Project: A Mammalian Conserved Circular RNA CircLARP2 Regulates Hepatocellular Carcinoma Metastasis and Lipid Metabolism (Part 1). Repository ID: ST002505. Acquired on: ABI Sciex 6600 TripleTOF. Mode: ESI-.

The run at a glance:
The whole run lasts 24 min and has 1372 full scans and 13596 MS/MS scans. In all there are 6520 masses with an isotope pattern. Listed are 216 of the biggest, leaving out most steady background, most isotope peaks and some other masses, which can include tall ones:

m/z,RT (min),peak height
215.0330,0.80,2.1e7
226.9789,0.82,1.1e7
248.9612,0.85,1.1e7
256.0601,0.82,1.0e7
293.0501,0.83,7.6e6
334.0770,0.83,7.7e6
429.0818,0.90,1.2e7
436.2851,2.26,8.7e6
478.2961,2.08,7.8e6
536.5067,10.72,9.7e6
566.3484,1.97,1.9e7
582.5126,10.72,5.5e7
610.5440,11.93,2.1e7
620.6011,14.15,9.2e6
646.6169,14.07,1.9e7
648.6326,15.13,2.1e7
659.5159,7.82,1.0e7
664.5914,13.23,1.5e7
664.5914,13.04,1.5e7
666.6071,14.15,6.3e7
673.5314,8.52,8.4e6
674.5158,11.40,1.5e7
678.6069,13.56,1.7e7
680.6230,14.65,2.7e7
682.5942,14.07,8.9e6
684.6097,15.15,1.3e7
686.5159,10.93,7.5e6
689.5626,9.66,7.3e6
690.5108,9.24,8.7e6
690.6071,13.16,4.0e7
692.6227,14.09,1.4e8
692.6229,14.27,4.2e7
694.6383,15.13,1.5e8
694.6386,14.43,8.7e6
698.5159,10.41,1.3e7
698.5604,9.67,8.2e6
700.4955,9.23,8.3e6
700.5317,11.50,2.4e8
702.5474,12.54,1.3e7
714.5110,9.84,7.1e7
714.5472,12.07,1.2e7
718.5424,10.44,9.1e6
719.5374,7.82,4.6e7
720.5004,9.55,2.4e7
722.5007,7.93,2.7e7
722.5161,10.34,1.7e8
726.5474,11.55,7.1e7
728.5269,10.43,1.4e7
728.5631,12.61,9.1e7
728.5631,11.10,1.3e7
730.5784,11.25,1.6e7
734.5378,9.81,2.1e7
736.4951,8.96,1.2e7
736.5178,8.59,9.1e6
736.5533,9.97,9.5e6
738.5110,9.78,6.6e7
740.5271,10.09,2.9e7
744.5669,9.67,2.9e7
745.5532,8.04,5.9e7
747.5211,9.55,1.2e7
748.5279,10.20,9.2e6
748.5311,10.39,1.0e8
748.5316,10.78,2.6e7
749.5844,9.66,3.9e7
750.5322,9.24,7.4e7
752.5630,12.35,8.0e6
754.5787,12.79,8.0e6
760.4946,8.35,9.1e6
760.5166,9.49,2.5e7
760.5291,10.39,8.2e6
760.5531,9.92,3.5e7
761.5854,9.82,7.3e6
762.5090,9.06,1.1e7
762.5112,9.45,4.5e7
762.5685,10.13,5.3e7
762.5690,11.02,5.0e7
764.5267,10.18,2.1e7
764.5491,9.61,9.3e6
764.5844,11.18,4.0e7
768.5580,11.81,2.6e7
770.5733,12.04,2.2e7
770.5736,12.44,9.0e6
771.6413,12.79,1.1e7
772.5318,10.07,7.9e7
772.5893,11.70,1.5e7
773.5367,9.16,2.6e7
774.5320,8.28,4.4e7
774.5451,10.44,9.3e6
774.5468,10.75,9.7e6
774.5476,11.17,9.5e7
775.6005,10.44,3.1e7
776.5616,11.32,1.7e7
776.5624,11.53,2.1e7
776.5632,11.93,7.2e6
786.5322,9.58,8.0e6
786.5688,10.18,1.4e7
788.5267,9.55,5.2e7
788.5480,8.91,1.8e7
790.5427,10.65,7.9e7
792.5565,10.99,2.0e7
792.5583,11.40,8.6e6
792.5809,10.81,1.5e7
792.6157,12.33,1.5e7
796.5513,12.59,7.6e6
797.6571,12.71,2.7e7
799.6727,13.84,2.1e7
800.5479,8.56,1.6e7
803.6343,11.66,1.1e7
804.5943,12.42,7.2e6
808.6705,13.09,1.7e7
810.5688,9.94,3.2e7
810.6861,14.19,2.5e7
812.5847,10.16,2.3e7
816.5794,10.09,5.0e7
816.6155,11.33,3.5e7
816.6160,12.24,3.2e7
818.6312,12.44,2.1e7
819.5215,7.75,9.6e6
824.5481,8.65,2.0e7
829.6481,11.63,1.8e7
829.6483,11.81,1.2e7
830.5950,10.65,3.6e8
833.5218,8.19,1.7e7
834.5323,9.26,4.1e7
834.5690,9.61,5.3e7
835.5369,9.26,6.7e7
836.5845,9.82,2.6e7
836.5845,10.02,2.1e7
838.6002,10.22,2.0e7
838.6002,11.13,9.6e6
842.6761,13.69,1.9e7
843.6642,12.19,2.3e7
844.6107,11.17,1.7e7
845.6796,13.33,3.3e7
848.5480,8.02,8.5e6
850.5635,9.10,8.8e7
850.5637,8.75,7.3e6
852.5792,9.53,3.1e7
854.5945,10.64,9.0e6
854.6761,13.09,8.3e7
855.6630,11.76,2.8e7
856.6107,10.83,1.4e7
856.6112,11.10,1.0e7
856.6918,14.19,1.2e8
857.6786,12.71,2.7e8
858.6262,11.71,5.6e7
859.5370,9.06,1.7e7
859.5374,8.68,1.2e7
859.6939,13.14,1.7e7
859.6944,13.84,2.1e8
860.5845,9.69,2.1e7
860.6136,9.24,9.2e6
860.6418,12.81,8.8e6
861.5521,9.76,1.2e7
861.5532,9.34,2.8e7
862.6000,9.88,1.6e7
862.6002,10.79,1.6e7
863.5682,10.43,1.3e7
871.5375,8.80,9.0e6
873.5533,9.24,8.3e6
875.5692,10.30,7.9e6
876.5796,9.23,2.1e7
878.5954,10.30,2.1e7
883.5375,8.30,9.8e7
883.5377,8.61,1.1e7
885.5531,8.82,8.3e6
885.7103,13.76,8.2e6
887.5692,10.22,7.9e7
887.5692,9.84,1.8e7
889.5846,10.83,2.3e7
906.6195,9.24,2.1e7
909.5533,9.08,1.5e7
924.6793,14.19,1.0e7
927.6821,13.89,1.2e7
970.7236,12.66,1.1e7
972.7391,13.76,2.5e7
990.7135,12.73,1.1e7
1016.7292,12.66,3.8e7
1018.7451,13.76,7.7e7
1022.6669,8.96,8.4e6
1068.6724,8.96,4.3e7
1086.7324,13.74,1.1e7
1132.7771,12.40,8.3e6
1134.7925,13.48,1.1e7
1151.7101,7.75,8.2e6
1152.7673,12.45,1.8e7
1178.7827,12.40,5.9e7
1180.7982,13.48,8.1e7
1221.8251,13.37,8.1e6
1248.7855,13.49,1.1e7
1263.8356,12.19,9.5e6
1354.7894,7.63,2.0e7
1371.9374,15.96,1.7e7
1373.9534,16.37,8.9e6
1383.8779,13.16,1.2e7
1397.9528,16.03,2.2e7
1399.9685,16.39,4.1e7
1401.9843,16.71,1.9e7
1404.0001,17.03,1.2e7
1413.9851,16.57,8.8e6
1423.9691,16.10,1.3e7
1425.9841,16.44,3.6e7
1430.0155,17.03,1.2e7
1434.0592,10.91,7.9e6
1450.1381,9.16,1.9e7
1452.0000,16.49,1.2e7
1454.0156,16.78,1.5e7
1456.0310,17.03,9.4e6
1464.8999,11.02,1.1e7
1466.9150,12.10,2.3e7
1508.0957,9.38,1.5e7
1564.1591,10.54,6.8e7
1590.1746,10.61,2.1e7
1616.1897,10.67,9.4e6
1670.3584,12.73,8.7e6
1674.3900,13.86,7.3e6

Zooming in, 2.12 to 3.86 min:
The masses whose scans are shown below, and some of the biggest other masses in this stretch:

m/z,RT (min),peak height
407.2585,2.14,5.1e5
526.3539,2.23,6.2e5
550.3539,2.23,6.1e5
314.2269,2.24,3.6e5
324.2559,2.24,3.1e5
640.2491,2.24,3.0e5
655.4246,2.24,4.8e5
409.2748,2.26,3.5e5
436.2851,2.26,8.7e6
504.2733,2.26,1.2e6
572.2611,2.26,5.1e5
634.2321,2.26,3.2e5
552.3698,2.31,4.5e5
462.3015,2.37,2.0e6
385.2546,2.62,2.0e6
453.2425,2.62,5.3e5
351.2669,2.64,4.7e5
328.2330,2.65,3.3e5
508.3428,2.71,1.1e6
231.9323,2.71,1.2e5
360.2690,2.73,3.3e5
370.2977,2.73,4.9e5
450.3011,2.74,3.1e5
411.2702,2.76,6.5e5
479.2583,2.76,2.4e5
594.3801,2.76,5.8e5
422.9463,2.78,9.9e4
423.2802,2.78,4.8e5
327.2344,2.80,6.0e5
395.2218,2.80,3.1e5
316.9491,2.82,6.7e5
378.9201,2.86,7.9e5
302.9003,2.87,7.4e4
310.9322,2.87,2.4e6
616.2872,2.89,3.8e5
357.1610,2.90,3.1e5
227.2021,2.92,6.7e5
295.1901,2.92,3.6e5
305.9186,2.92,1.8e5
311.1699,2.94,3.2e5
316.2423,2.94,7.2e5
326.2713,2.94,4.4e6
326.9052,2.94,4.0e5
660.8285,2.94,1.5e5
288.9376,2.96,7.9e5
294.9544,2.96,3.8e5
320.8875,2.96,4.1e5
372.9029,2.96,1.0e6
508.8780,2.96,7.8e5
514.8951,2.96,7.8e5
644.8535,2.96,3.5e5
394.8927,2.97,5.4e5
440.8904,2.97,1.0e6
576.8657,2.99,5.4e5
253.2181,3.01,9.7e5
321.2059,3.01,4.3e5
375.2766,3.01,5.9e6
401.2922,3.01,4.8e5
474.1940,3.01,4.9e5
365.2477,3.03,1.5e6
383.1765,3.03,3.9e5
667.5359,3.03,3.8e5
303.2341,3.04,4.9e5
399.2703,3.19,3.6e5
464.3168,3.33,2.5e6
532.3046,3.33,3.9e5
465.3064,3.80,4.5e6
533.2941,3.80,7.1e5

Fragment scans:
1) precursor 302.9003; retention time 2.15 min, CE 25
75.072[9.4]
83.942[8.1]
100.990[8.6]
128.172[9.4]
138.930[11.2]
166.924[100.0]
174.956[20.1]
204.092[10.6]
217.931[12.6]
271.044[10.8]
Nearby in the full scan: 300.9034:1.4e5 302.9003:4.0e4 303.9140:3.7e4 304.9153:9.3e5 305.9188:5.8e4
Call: Probably not a sample metabolite as such: copper adduct ion, CuC4H4N2O8S-. (p = 0.57)

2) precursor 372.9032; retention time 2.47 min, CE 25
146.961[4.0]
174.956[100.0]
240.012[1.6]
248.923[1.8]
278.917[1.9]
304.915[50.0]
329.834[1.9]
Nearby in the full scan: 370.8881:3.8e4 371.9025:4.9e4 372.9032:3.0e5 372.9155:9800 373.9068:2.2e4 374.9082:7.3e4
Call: Likely inorganic or metal-containing ion. (p = 0.80)

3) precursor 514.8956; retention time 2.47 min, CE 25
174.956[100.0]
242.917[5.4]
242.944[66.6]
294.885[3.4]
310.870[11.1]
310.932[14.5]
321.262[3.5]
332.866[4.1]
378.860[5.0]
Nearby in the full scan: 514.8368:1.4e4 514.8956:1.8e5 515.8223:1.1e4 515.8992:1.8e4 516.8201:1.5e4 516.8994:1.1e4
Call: Likely inorganic or metal-containing ion. (p = 0.80)

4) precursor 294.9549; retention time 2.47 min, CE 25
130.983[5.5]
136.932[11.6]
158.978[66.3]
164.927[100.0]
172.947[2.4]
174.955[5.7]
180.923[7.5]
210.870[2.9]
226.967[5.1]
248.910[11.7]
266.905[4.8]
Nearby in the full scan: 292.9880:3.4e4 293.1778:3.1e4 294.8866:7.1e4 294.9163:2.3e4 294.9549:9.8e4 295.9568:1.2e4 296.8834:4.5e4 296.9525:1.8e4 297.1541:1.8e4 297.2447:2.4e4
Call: Likely inorganic or metal-containing ion. (p = 0.80)

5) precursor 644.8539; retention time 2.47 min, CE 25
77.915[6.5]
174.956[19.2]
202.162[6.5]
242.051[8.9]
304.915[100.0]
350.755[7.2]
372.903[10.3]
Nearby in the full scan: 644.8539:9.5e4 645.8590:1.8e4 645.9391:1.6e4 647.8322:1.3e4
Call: Likely inorganic or metal-containing ion. (p = 0.80)

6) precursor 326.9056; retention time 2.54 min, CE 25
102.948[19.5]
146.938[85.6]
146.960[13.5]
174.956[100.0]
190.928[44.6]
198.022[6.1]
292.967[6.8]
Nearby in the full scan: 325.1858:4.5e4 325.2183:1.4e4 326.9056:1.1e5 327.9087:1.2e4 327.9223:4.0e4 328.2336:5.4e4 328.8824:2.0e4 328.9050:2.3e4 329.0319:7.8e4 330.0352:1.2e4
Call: Likely inorganic or metal-containing ion. (p = 0.80)

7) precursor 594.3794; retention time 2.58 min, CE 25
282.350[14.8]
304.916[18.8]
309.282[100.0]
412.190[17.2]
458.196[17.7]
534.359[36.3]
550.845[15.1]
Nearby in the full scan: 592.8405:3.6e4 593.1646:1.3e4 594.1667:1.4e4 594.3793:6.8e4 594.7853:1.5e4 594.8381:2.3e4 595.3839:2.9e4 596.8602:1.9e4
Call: [M+HCOO]- of LPC 20:1, C28H56NO7P (rule-based lipid annotation).
Fragment ions: m/z 309.282 C20H37O2- | m/z 534.359 C27H53NO7P- loss of C2H4O2

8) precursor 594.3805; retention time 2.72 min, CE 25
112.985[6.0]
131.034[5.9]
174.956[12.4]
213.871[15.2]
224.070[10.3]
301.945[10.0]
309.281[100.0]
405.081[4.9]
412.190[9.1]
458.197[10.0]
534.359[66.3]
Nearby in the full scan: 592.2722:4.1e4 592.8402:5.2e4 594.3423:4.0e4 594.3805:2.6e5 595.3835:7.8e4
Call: lysophosphatidylcholine; LPC 20:1; C28H56NO7P; [M+HCOO]-. Double-bond position and branching are not determined.
Fragment ions: m/z 224.070 C7H15NO5P- | m/z 309.281 C20H37O2- | m/z 534.359 C27H53NO7P- loss of C2H4O2

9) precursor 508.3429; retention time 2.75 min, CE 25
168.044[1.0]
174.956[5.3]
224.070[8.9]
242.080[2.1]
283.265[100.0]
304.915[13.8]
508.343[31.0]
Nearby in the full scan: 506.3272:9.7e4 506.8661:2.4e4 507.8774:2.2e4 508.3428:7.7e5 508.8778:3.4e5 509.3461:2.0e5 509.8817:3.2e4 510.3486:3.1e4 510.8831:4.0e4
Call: Composition C25H51NO7P-; not identified further. (p = 1.00). Likely class: Glycerophospholipids.
Fragment ions: m/z 224.070 C7H15NO5P- | m/z 283.265 C18H35O2- | m/z 508.343 precursor

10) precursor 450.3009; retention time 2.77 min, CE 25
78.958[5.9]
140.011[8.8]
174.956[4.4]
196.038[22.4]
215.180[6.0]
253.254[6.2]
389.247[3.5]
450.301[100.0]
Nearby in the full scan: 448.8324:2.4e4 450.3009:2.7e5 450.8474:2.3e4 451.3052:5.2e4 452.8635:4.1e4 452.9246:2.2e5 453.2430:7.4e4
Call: Composition C22H45NO6P-; not identified further. (p = 1.00). Likely class: Glycerophospholipids.
Fragment ions: m/z 140.011 C2H7NO4P- | m/z 196.038 C5H11NO5P- | m/z 253.254 C17H33O- loss of C5H12NO5P | m/z 389.247 C20H38O5P- loss of C2H7NO | m/z 450.301 precursor

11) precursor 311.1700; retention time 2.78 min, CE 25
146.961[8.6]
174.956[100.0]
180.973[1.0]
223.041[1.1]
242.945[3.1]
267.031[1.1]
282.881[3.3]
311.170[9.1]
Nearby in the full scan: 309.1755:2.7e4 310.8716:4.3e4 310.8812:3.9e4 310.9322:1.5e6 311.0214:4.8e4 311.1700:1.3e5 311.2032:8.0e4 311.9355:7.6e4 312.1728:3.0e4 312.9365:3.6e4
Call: Best ion formula, uncertain: C17H27O3S-. The call may need more than this one scan. Some main peaks are unassigned, so the spectrum may be mixed. The spectrum may be mixed.

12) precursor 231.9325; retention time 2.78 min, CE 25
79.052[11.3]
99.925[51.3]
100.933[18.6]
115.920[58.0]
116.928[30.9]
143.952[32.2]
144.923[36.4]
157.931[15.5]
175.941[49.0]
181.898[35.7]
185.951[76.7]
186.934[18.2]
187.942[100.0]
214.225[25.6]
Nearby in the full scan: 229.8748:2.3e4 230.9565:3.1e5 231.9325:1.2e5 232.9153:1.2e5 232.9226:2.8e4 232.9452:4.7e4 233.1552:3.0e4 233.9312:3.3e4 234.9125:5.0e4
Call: Likely inorganic or metal-containing ion. (p = 0.80)

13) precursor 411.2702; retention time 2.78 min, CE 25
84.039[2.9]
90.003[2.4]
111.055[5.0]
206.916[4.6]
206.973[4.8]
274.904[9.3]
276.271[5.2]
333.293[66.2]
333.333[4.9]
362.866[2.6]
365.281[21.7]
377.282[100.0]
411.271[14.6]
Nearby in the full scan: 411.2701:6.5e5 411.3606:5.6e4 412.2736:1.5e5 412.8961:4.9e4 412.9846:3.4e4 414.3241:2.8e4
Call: Ion C22H39N2O3S-, likely [M-H]- of C22H40N2O3S; structure open. (p = 0.91).
Fragment ions: m/z 276.271 C19H34N- loss of C3H5NO3S | m/z 333.293 C21H37N2O- loss of CH2O2S | m/z 365.281 C21H37N2O3- loss of CH2S | m/z 377.282 C22H37N2O3- loss of H2S | m/z 411.271 precursor

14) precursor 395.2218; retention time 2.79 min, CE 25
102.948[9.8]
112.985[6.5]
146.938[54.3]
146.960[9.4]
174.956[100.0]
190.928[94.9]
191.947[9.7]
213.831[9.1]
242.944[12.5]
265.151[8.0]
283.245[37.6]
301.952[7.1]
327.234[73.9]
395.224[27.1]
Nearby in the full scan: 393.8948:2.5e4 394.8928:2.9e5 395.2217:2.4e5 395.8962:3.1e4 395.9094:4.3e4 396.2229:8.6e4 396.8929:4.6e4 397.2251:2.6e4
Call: Best ion formula, uncertain: C23H32NaO4-. Another ion of the same compound would help confirm this. Some main peaks are unassigned, so the spectrum may be mixed. The spectrum may be mixed.

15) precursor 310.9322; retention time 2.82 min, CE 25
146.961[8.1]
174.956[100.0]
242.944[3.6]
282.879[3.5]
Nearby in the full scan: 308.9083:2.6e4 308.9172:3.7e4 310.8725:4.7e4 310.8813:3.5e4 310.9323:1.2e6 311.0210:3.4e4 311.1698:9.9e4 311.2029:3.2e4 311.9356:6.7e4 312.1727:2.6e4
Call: Likely inorganic or metal-containing ion. (p = 0.80)

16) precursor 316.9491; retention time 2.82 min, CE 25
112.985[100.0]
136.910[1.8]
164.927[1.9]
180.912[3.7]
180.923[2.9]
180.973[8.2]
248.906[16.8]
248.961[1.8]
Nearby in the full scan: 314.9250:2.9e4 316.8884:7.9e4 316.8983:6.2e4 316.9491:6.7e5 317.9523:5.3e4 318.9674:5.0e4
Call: Likely inorganic or metal-containing ion. (p = 0.80)

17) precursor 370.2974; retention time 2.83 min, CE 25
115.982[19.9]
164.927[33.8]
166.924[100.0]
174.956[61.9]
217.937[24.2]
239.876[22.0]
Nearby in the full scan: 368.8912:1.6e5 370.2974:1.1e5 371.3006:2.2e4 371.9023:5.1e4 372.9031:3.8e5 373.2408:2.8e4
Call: Best ion formula, uncertain: C21H40NO4-. Some main peaks are unassigned, so the spectrum may be mixed.

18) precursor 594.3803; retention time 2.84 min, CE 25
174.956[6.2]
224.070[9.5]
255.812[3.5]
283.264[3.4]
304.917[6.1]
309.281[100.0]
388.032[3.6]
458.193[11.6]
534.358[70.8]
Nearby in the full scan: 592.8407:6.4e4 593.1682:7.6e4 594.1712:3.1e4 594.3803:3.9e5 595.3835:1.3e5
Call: Fragments are those of a lysophosphatidylcholine. Mass fits LPC 20:1, C28H56NO7P, as [M+HCOO]-.
Fragment ions: m/z 224.070 C7H15NO5P- | m/z 309.281 C20H37O2- | m/z 534.358 C27H53NO7P- loss of C2H4O2

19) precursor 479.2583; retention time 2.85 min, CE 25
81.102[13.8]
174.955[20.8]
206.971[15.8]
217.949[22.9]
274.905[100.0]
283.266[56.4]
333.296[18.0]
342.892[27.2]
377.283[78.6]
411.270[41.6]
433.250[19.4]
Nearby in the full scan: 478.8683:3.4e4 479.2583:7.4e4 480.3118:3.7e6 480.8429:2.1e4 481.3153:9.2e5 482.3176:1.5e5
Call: Comes out with scan 13, and together they fit one molecule, C22H40N2O3S, as [M-H]- there and [M-H+HCOONa]- here. So this ion is probably C23H40N2NaO5S-.

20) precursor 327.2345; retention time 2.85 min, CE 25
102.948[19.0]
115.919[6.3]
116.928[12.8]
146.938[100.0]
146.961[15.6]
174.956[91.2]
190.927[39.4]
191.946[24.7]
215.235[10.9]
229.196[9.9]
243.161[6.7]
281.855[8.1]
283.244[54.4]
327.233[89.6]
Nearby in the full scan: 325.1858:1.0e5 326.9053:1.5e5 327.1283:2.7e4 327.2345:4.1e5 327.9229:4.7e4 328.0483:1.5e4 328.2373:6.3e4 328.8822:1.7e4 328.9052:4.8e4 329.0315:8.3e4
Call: Composition C22H31O2-; not identified further. Some main peaks are unassigned, so the spectrum may be mixed.

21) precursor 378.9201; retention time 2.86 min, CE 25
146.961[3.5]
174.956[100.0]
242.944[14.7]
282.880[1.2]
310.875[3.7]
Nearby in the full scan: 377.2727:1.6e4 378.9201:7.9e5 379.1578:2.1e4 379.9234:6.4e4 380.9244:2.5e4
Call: Likely inorganic or metal-containing ion. (p = 0.80)

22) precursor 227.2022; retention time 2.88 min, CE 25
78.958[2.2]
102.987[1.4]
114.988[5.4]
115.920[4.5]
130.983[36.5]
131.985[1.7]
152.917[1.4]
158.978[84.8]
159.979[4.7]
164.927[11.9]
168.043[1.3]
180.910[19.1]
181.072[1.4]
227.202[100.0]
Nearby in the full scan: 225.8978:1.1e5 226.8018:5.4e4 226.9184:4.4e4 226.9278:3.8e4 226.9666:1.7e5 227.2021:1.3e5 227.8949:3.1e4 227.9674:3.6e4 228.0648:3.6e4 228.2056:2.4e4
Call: Likely inorganic or metal-containing ion. (p = 0.80) The spectrum may be mixed.

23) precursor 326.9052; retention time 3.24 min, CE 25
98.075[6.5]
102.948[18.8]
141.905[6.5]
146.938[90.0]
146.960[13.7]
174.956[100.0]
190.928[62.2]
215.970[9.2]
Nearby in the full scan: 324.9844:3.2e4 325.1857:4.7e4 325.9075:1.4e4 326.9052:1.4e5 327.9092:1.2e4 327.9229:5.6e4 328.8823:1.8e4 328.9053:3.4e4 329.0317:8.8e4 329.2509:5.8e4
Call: Likely inorganic or metal-containing ion. (p = 0.80)

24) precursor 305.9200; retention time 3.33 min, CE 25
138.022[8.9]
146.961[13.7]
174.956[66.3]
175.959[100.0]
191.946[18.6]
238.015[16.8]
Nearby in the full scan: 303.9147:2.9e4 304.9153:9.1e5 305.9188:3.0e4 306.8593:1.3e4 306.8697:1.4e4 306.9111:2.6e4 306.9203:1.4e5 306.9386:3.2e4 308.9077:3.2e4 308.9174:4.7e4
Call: Likely inorganic or metal-containing ion. (p = 0.80)

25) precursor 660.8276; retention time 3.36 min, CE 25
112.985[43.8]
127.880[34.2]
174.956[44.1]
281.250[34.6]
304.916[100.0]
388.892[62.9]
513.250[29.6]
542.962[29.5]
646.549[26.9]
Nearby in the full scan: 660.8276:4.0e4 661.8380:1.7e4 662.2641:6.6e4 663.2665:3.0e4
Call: Likely inorganic or metal-containing ion. (p = 0.80)

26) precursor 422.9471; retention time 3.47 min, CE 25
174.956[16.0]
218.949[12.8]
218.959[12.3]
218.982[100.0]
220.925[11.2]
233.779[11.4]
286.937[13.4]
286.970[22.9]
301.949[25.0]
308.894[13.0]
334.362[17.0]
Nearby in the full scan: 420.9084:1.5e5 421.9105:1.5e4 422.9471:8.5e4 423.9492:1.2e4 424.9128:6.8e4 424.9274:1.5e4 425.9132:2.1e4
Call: Likely inorganic or metal-containing ion. (p = 0.80)

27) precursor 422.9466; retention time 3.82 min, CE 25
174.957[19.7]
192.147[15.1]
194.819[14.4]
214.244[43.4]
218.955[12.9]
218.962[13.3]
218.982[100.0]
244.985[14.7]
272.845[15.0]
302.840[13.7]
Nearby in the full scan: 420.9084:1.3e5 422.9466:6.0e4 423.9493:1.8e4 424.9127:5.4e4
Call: Likely inorganic or metal-containing ion. (p = 0.65)

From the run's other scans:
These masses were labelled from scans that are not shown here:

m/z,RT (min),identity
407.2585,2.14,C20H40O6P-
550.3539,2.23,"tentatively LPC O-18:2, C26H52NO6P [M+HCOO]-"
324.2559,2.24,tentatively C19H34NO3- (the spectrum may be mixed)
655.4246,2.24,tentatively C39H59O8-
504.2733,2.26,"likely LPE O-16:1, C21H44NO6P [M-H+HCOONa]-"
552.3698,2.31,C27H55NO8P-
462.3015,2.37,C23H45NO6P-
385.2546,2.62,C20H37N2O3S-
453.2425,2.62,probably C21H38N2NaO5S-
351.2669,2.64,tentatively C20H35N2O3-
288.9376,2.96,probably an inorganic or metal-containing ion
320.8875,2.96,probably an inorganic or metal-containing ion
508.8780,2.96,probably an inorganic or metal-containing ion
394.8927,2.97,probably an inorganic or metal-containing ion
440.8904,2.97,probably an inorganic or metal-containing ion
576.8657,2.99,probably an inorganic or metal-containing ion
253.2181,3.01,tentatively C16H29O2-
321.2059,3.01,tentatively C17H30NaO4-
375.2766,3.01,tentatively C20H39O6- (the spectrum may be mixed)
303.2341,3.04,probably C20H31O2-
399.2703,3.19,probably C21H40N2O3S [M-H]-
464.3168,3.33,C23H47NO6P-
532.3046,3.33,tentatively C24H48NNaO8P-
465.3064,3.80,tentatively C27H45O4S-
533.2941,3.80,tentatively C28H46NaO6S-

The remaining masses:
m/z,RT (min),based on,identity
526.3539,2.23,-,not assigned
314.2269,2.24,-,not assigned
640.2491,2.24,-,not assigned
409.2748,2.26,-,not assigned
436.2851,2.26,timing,probably [M-H]- of the molecule that gives 504.2733 (likely LPE O-16:1)
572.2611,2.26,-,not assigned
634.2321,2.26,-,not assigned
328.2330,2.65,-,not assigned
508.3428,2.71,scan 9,C25H51NO7P-
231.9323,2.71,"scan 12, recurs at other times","probably an inorganic or metal-containing ion (perhaps background, or a peak's tail)"
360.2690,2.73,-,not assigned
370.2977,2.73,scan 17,tentatively C21H40NO4- (the spectrum may be mixed)
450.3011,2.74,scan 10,C22H45NO6P-
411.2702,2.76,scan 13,probably C22H40N2O3S [M-H]-
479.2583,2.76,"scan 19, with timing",probably [M-H+HCOONa]- of the molecule that gives 411.2702 (C22H40N2O3S)
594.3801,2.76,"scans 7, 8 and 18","LPC 20:1, C28H56NO7P [M+HCOO]-"
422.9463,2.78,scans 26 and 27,probably an inorganic or metal-containing ion
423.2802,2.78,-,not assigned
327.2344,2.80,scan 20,probably C22H31O2- (the spectrum may be mixed)
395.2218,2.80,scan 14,tentatively C23H32NaO4- (the spectrum may be mixed)
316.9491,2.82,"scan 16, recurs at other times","probably an inorganic or metal-containing ion (perhaps background, or a peak's tail)"
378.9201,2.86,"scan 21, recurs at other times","probably an inorganic or metal-containing ion (perhaps background, or a peak's tail)"
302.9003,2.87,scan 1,probably a copper adduct ion
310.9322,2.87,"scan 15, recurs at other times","probably an inorganic or metal-containing ion (perhaps background, or a peak's tail)"
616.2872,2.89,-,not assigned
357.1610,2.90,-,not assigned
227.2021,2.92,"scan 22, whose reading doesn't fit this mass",not assigned
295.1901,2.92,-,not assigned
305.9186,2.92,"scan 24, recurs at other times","probably an inorganic or metal-containing ion (perhaps background, or a peak's tail)"
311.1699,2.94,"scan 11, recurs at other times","tentatively C17H27O3S- (the spectrum may be mixed) (perhaps background, or a peak's tail)"
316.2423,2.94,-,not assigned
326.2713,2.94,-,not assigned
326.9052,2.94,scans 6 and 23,probably an inorganic or metal-containing ion
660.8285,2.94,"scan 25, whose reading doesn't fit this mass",not assigned
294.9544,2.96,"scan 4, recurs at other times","probably an inorganic or metal-containing ion (perhaps background, or a peak's tail)"
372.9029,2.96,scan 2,probably an inorganic or metal-containing ion
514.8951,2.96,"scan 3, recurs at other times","probably an inorganic or metal-containing ion (perhaps background, or a peak's tail)"
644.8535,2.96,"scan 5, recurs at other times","probably an inorganic or metal-containing ion (perhaps background, or a peak's tail)"
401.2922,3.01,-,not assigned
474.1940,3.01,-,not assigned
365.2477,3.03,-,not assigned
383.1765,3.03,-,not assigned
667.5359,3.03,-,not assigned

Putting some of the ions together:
- At 2.26 min, 2 masses probably come from one molecule, likely LPE O-16:1 (C21H44NO6P): 504.2733 [M-H+HCOONa]- and 436.2851 [M-H]-.
- At 2.76 min, 2 masses probably come from one molecule, C22H40N2O3S: 411.2702 [M-H]- and 479.2583 [M-H+HCOONa]-.